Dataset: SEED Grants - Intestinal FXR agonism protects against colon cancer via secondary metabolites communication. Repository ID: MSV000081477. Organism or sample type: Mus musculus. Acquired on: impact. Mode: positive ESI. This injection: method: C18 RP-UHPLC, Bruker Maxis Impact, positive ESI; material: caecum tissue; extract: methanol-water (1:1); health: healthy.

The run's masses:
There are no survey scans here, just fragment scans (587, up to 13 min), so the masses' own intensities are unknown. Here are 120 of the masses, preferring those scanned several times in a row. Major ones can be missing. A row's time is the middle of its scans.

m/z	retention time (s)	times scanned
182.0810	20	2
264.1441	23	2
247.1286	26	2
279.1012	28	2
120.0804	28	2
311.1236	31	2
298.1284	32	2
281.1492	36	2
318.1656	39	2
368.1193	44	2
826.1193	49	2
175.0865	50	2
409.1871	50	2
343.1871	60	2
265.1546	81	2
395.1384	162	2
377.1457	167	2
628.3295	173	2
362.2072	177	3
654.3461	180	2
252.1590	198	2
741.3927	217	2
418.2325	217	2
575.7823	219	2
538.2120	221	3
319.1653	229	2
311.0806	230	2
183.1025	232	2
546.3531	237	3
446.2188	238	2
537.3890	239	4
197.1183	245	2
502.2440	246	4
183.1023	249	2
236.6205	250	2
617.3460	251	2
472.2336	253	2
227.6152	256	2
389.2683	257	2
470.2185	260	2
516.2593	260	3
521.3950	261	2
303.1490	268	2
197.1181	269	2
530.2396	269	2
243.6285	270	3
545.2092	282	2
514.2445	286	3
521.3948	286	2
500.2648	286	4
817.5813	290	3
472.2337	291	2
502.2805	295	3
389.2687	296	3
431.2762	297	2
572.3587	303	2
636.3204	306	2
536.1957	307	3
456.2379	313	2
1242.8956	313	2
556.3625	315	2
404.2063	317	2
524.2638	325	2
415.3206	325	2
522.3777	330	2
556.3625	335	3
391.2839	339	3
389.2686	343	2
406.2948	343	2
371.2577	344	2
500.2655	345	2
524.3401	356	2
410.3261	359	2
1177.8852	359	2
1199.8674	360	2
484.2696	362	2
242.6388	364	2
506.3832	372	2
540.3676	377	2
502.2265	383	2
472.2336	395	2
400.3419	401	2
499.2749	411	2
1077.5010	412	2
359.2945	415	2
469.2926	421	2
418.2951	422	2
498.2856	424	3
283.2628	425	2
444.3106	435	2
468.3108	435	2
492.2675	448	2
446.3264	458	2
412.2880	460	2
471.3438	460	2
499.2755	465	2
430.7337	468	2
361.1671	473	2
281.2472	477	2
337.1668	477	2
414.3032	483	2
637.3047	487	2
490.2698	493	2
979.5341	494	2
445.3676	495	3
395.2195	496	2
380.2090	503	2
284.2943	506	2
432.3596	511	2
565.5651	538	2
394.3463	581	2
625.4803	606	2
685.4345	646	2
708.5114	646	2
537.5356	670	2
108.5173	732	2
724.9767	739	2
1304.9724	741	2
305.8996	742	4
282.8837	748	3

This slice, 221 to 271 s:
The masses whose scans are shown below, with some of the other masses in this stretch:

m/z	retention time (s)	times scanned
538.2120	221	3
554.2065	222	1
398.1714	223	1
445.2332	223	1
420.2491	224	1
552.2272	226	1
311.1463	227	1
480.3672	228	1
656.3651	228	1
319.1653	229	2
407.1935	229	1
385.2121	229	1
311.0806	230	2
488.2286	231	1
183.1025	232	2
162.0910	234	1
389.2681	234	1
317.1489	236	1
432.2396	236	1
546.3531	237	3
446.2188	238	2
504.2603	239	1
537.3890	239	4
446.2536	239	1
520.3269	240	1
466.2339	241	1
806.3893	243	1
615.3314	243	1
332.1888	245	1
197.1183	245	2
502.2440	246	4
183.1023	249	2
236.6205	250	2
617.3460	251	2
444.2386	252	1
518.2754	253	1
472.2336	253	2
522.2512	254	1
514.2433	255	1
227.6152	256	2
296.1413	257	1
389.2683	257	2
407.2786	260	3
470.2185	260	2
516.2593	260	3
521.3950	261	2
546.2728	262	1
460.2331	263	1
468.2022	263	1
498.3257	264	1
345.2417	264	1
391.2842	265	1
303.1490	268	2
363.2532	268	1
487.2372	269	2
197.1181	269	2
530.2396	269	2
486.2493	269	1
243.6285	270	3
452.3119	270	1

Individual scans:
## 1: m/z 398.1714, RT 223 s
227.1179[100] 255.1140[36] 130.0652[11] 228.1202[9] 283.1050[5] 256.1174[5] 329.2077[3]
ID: C21H24N3O5+; most likely C21H23N3O5 as [M+H]+. No structure assigned. Likely class: Carboxylic acids and derivatives. This scan alone may not settle the call.
Peak formulas, by exact mass: 130.0652 = C9H8N+ | 227.1179 = C14H15N2O+

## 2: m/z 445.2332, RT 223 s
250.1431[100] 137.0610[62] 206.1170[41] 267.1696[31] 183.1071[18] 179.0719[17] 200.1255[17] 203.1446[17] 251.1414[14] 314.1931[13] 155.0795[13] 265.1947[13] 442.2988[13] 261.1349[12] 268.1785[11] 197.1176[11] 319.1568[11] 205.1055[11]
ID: Tentatively JBIR-94, COc1cc(CCC(=O)NCCCCNC(=O)CCc2ccc(O)c(OC)c2)ccc1O or a related isomer (C24H32N2O6, [M+H]+).
Candidates for C24H32N2O6 [M+H]+, with the chance of each: JBIR-94, COc1cc(CCC(=O)NCCCCNC(=O)CCc2ccc(O)c(OC)c2)ccc1O: 0.40 | COc1cc(C=NCCCCN=Cc2cc(OC)c(OC)c(OC)c2)cc(OC)c1OC: 0.05 | something else: 0.55
Peak formulas, by exact mass: 179.0719 = C13H9N+• | 197.1176 = C11H17O3+ | 206.1170 = C12H16NO2+ | 250.1431 = C14H20NO3+ | 251.1414 = C18H19O+ | 261.1349 = C15H19NO3+• | 265.1947 = C20H25+ | 267.1696 = C14H23N2O3+ | 319.1568 = C21H21NO2+•

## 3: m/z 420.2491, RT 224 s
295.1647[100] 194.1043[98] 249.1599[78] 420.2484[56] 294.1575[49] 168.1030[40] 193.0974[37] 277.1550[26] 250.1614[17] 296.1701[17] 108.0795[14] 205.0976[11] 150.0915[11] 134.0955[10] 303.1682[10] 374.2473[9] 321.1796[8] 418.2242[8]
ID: Ion formula probably C22H34N3O5+.
Peak formulas, by exact mass: 108.0795 = C7H10N+ | 134.0955 = C9H12N+ | 150.0915 = C9H12NO+ | 193.0974 = C10H13N2O2+ | 194.1043 = C10H14N2O2+• | 205.0976 = C11H13N2O2+ | 249.1599 = C14H21N2O2+ | 294.1575 = C15H22N2O4+• | 295.1647 = C15H23N2O4+ | 321.1796 = C17H25N2O4+ | 420.2484 = C22H34N3O5+ (precursor)

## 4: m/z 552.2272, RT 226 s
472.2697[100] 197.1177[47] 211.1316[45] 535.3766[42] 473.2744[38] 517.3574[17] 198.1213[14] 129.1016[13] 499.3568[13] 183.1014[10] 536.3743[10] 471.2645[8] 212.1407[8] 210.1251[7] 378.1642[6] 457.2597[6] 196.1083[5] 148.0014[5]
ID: Precursor loses SO3 to 472.2697. Low-mass fragments fit 129.1016 C6H13N2O+.

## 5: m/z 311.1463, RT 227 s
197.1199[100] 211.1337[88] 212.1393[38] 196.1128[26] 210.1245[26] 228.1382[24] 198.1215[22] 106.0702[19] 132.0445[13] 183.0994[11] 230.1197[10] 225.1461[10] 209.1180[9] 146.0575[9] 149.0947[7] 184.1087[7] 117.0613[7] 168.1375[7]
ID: Precursor loses C3H2O3 to 225.1461. Low-mass fragments fit 168.1375 C10H18NO+.

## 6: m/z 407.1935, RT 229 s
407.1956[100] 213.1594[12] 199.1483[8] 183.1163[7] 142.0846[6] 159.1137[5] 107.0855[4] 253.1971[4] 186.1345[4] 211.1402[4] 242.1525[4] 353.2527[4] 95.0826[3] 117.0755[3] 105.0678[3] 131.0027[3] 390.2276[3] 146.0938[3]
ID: Low-mass fragments fit 107.0855 C8H11+.

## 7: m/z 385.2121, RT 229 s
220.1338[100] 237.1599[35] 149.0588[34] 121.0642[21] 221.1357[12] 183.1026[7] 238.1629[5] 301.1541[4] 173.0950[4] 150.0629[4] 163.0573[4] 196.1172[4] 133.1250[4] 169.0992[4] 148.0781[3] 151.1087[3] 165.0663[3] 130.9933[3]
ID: The ion is C22H29N2O4+. This scan alone may not settle the call.

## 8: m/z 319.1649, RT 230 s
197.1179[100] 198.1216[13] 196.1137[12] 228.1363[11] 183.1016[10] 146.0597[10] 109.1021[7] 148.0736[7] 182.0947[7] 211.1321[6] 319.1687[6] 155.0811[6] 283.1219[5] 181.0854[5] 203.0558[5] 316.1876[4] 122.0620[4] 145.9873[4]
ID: Ion formula probably C17H23N2O4+.

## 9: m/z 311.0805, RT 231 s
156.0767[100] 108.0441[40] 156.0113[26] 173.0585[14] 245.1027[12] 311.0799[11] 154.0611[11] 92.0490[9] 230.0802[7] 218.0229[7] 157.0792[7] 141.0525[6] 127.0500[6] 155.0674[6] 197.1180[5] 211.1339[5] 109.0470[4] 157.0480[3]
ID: [M+H]+ of C12H14N4O4S, probably Sulfadimethoxine, COc1cc(NS(=O)(=O)c2ccc(N)cc2)nc(OC)n1.
Candidates for C12H14N4O4S [M+H]+, with the chance of each: Sulfadimethoxine, COc1cc(NS(=O)(=O)c2ccc(N)cc2)nc(OC)n1: 0.78 | sulphamoprine, COc1cc(OC)nc(NS(=O)(=O)c2ccc(N)cc2)n1: 0.09 | Sulfadoxine, COc1ncnc(NS(=O)(=O)c2ccc(N)cc2)c1OC: 0.05 | something else: 0.08
Peak formulas, by exact mass: 92.0490 = C6H6N+ (*c1ccc(N)cc1) | 108.0441 = C6H6NO+ | 127.0500 = C5H7N2O2+ | 154.0611 = C6H8N3O2+ (*Nc1cc(OC)nc(OC)n1) | 156.0113 = C6H6NO2S+ (*S(=O)(=O)c1ccc(N)cc1) | 156.0767 = C6H10N3O2+ (*Nc1cc(OC)nc(OC)n1) | 218.0229 = C6H8N3O4S+ (*S(=O)(=O)Nc1cc(OC)nc(OC)n1) | 245.1027 = C12H13N4O2+ | 311.0799 = C12H15N4O4S+ (precursor)

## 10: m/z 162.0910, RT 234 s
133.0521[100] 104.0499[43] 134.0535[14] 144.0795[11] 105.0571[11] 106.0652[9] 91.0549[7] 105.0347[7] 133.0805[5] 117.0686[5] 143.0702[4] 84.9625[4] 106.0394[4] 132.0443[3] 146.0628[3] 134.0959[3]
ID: Ion formula probably C10H12NO+. The call may need more than this one scan.
Candidates for C10H11NO [M+H]+, with the chance of each: Indole-3-ethanol, OCCc1c[nH]c2ccccc12: 0.20 | something else: 0.80
Peak formulas, by exact mass: 91.0549 = C7H7+ | 104.0499 = C7H6N+ | 105.0571 = C7H7N+• | 106.0652 = C7H8N+ | 117.0686 = C9H9+ | 133.0521 = C8H7NO+• | 144.0795 = C10H10N+

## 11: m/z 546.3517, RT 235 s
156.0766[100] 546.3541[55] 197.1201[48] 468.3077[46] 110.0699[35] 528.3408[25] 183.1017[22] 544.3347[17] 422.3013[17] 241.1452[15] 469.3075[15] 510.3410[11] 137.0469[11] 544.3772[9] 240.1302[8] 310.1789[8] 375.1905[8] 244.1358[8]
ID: The ion is C30H48N3O6+. This scan alone may not settle the call.
Peak formulas, by exact mass: 137.0469 = C7H7NO2+• | 156.0766 = C6H10N3O2+ | 183.1017 = C10H15O3+ | 197.1201 = C14H15N+• | 241.1452 = C16H19NO+• | 310.1789 = C20H24NO2+ | 375.1905 = C20H27N2O5+ | 528.3408 = C30H46N3O5+ | 546.3541 = C30H48N3O6+ (precursor)

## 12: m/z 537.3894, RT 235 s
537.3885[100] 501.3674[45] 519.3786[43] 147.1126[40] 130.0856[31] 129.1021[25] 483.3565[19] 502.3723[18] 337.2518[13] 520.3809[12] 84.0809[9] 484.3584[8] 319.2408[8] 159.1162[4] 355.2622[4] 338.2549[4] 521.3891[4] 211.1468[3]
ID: C30H53N2O6+; most likely C30H52N2O6 as [M+H]+. No structure assigned. Likely class: Steroids and steroid derivatives.
Peak formulas, by exact mass: 84.0809 = C5H10N+ | 129.1021 = C6H13N2O+ | 130.0856 = C6H12NO2+ | 147.1126 = C6H15N2O2+ | 159.1162 = C12H15+ | 211.1468 = C16H19+ | 483.3565 = C30H47N2O3+ | 501.3674 = C30H49N2O4+ | 519.3786 = C30H51N2O5+ | 537.3885 = C30H53N2O6+ (precursor)

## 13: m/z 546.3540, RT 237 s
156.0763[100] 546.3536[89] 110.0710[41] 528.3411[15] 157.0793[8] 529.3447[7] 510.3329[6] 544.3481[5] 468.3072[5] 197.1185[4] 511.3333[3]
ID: C30H48N3O6+; most likely C30H47N3O6 as [M+H]+. No structure assigned. Likely class: Steroids and steroid derivatives.
Candidates for C30H47N3O6 [M+H]+, with the chance of each: His-CA, CC(CCC(=O)NC(Cc1cnc[nH]1)C(=O)O)C1CCC2C3C(O)CC4CC(O)CCC4(C)C3CC(O)C12C: 0.14 | His-bMCA, CC(CCC(=O)NC(Cc1cnc[nH]1)C(=O)O)C1CCC2C3C(O)C(O)C4CC(O)CCC4(C)C3CCC12C (in silico): 0.08 | something else: 0.78
Peak formulas, by exact mass: 110.0710 = C5H8N3+ | 156.0763 = C6H10N3O2+ | 468.3072 = C24H42N3O6+ | 510.3329 = C30H44N3O4+ | 528.3411 = C30H46N3O5+

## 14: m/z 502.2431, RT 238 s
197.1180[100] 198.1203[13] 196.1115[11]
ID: Ion formula probably C27H36NO8+. This scan alone may not settle the call.

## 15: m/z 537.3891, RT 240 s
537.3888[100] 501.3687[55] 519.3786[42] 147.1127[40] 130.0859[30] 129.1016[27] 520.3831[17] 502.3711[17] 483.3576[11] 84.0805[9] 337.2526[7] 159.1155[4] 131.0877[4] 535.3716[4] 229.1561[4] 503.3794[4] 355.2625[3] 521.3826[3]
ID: The ion is C30H53N2O6+. Likely class: Steroids and steroid derivatives.
Peak formulas, by exact mass: 84.0805 = C5H10N+ | 129.1016 = C6H13N2O+ | 130.0859 = C6H12NO2+ | 147.1127 = C6H15N2O2+ | 159.1155 = C12H15+ | 483.3576 = C30H47N2O3+ | 501.3687 = C30H49N2O4+ | 519.3786 = C30H51N2O5+ | 537.3888 = C30H53N2O6+ (precursor)

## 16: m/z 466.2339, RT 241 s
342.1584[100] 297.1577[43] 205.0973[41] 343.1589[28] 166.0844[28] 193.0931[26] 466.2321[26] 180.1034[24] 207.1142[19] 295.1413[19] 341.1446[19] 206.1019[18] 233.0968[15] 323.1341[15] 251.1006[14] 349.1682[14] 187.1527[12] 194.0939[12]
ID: Ion formula probably C26H32N3O5+. This scan alone may not settle the call.

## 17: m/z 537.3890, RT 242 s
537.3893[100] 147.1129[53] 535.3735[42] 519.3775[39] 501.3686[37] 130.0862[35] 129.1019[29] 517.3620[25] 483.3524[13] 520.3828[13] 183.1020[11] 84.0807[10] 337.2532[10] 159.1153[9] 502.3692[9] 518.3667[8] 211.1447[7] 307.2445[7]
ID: The ion is C30H53N2O6+. Likely class: Steroids and steroid derivatives.
Peak formulas, by exact mass: 84.0807 = C5H10N+ | 129.1019 = C6H13N2O+ | 130.0862 = C6H12NO2+ | 147.1129 = C6H15N2O2+ | 183.1020 = C10H15O3+ | 483.3524 = C27H49NO6+• | 501.3686 = C30H49N2O4+ | 519.3775 = C30H51N2O5+ | 537.3893 = C30H53N2O6+ (precursor)

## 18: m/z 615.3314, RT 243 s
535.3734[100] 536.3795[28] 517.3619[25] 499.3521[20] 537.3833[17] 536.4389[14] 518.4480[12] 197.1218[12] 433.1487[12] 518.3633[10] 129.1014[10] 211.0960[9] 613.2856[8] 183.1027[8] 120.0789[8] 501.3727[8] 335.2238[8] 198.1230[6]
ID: Ion formula probably C33H52NaO7S+.

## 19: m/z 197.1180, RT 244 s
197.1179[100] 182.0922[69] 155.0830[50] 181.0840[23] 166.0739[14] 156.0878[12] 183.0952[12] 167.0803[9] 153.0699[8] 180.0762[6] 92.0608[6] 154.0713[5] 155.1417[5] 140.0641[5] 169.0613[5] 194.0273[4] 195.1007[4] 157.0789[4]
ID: Low-mass fragments fit 153.0699 C12H9+.

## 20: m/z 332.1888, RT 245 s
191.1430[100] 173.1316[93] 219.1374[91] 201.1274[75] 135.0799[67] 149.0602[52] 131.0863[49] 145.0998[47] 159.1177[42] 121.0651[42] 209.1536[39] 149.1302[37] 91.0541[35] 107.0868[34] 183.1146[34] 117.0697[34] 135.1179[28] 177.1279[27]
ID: Ion formula probably C16H30NO4S+. This scan alone may not settle the call.
Peak formulas, by exact mass: 91.0541 = C7H7+ | 117.0697 = C9H9+ | 121.0651 = C8H9O+ | 135.0799 = C9H11O+ | 149.0602 = C9H9O2+ | 173.1316 = C13H17+ | 191.1430 = C13H19O+ | 201.1274 = C14H17O+ | 209.1536 = C13H21O2+ | 219.1374 = C14H19O2+

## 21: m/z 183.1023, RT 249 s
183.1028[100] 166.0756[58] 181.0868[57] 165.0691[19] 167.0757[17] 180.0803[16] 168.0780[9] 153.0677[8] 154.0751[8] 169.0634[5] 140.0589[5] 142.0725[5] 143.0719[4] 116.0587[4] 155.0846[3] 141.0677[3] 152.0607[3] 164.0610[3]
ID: Precursor loses NH3 to 166.0756. Low-mass fragments fit 155.0846 C12H11+.

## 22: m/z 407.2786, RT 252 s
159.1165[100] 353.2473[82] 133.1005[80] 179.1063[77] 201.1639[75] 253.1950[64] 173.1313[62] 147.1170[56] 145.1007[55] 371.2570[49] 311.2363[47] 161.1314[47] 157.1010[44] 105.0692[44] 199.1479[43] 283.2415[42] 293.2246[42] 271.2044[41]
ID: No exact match. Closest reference: 3a,4b,7a-trihydroxy-5b-cholanoic acid, CC(CCC(=O)O)C1CCC2C3C(O)CC4C(O)C(O)CCC4(C)C3CCC12C ([M+H-H2O]+ 391.2843), shifted by +15.9949 (+O). That gives C24H39O5+. Treat the relationship as a lead only.
Peak formulas, by exact mass: 105.0692 = C8H9+ | 133.1005 = C10H13+ | 145.1007 = C11H13+ | 147.1170 = C11H15+ | 157.1010 = C12H13+ | 159.1165 = C12H15+ | 161.1314 = C12H17+ | 173.1313 = C13H17+ | 179.1063 = C11H15O2+ | 199.1479 = C15H19+ | 201.1639 = C15H21+ | 353.2473 = C24H33O2+ | 371.2570 = C24H35O3+

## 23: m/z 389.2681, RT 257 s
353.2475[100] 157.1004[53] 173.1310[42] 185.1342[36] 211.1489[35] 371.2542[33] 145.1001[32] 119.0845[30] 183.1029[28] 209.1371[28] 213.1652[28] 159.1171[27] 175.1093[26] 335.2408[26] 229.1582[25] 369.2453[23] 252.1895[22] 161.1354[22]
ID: The ion is C24H37O4+.

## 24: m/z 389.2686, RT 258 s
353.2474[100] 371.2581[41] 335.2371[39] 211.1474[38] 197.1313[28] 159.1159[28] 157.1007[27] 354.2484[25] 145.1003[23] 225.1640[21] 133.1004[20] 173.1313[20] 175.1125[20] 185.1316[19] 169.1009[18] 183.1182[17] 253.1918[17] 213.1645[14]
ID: The ion is C24H37O4+. Likely class: Steroids and steroid derivatives.
Peak formulas, by exact mass: 133.1004 = C10H13+ | 145.1003 = C11H13+ | 157.1007 = C12H13+ | 159.1159 = C12H15+ | 169.1009 = C13H13+ | 173.1313 = C13H17+ | 185.1316 = C14H17+ | 197.1313 = C15H17+ | 211.1474 = C16H19+ | 225.1640 = C17H21+ | 335.2371 = C24H31O+ | 353.2474 = C24H33O2+ | 371.2581 = C24H35O3+

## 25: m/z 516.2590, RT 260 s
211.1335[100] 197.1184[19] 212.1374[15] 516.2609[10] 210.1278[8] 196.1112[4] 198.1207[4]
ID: Ion formula probably C28H38NO8+. This scan alone may not settle the call.

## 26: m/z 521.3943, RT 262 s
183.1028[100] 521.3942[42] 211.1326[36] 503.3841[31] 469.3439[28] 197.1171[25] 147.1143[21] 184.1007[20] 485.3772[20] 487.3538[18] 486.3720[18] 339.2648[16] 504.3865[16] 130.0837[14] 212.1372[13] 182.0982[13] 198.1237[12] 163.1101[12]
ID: Ion formula probably C30H53N2O5+. Likely class: Steroids and steroid derivatives.
Candidates for C30H52N2O5 [M+H]+, with the chance of each: CC(CCC(=O)NCCCCCC(=O)NO)C1CCC2C3C(O)CC4CC(O)CCC4(C)C3CCC12C: 0.06 | Lys-CDCA, CC(CCC(=O)NC(CCCCN)C(=O)O)C1CCC2C3C(O)CC4CC(O)CCC4(C)C3CCC12C: 0.05 | CC(CCC(=O)NCCCCC(N)C(=O)O)C1CCC2C3CC(O)C4CC(O)CCC4(C)C3CCC12C (in silico): 0.04 | CC(CCC(=O)NCCCCC(N)C(=O)O)C1CCC2C3C(O)CC4CC(O)CCC4(C)C3CCC12C (in silico): 0.03 | something else: 0.82
Peak formulas, by exact mass: 183.1028 = C13H13N+• | 197.1171 = C11H17O3+ | 211.1326 = C12H19O3+ | 503.3841 = C30H51N2O4+ | 521.3942 = C30H53N2O5+ (precursor)

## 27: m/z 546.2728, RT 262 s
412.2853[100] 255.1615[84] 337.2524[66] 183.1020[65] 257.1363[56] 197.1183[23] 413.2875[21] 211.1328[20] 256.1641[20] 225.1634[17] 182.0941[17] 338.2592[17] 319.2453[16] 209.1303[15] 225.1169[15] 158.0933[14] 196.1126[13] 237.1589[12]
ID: Ion formula probably C26H44NO9S+. Likely class: Steroids and steroid derivatives.
Candidates for C26H43NO9S [M+H]+, with the chance of each: CC(CCC(=O)NCC(=O)O)C1CCC2C3C(OS(=O)(=O)O)CC4CC(O)CCC4(C)C3CC(O)C12C: 0.16 | CC(CCC(=O)NCC(=O)O)C1CCC2C3C(O)CC4CC(OS(=O)(=O)O)CCC4(C)C3CC(O)C12C: 0.05 | Cholane glycine derivative, CC(CCC(=O)NCC(=O)O)C1CCC2C3C(O)CC4CC(O)CCC4(C)C3CC(OS(=O)(=O)O)C12C: 0.04 | something else: 0.75
Peak formulas, by exact mass: 182.0941 = C10H14O3+• | 183.1020 = C10H15O3+ | 211.1328 = C12H19O3+ | 225.1169 = C12H19NOS+• | 225.1634 = C17H21+ | 255.1615 = C17H21NO+• | 319.2453 = C21H35S+ | 337.2524 = C24H33O+ | 338.2592 = C24H34O+• | 412.2853 = C23H42NO3S+

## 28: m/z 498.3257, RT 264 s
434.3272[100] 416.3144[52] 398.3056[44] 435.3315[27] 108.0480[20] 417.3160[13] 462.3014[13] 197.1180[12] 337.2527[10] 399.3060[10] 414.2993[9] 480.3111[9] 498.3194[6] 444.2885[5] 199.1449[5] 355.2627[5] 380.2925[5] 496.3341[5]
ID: C27H48NO5S+; most likely C27H47NO5S as [M+H]+. No structure assigned.

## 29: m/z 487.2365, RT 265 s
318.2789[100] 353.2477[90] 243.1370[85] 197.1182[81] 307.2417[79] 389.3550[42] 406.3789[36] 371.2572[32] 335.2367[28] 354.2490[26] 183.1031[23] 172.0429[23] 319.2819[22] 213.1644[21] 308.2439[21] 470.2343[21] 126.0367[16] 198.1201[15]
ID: Ion formula probably C24H39O8S+. This scan alone may not settle the call.

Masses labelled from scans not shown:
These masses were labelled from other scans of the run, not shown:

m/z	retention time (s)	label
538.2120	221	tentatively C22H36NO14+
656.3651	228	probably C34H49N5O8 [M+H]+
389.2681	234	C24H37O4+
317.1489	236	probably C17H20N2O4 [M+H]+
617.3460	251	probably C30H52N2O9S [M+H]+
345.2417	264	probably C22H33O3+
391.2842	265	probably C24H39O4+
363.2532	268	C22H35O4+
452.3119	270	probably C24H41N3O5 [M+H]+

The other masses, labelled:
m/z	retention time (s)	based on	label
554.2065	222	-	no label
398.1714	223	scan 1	probably C21H23N3O5 [M+H]+
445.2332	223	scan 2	tentatively JBIR-94 or an isomer, C24H32N2O6 [M+H]+
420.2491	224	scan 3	tentatively C22H34N3O5+
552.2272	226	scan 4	no label
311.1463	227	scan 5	no label
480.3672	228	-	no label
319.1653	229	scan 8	tentatively C17H23N2O4+
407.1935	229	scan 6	no label
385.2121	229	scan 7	probably C22H29N2O4+
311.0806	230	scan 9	likely Sulfadimethoxine, C12H14N4O4S [M+H]+, often an added standard
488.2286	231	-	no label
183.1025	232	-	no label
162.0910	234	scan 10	tentatively C10H12NO+
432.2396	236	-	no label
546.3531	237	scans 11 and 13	probably C30H47N3O6 [M+H]+
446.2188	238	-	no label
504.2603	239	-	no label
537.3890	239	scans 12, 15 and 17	probably C30H52N2O6 [M+H]+
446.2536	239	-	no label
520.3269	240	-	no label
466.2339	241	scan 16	tentatively C26H32N3O5+
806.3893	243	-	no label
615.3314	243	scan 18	tentatively C33H52NaO7S+
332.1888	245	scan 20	tentatively C16H30NO4S+
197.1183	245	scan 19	no label
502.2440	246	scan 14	tentatively C27H36NO8+
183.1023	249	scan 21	no label
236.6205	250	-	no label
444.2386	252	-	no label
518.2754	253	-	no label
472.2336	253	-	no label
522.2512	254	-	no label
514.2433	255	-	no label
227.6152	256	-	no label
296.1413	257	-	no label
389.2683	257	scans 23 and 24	probably C24H37O4+
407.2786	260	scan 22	C24H39O5+
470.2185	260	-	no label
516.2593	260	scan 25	tentatively C28H38NO8+
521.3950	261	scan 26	tentatively C30H53N2O5+
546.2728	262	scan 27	tentatively C26H44NO9S+
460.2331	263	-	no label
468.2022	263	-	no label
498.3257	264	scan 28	probably C27H47NO5S [M+H]+
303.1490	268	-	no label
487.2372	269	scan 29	tentatively C24H39O8S+
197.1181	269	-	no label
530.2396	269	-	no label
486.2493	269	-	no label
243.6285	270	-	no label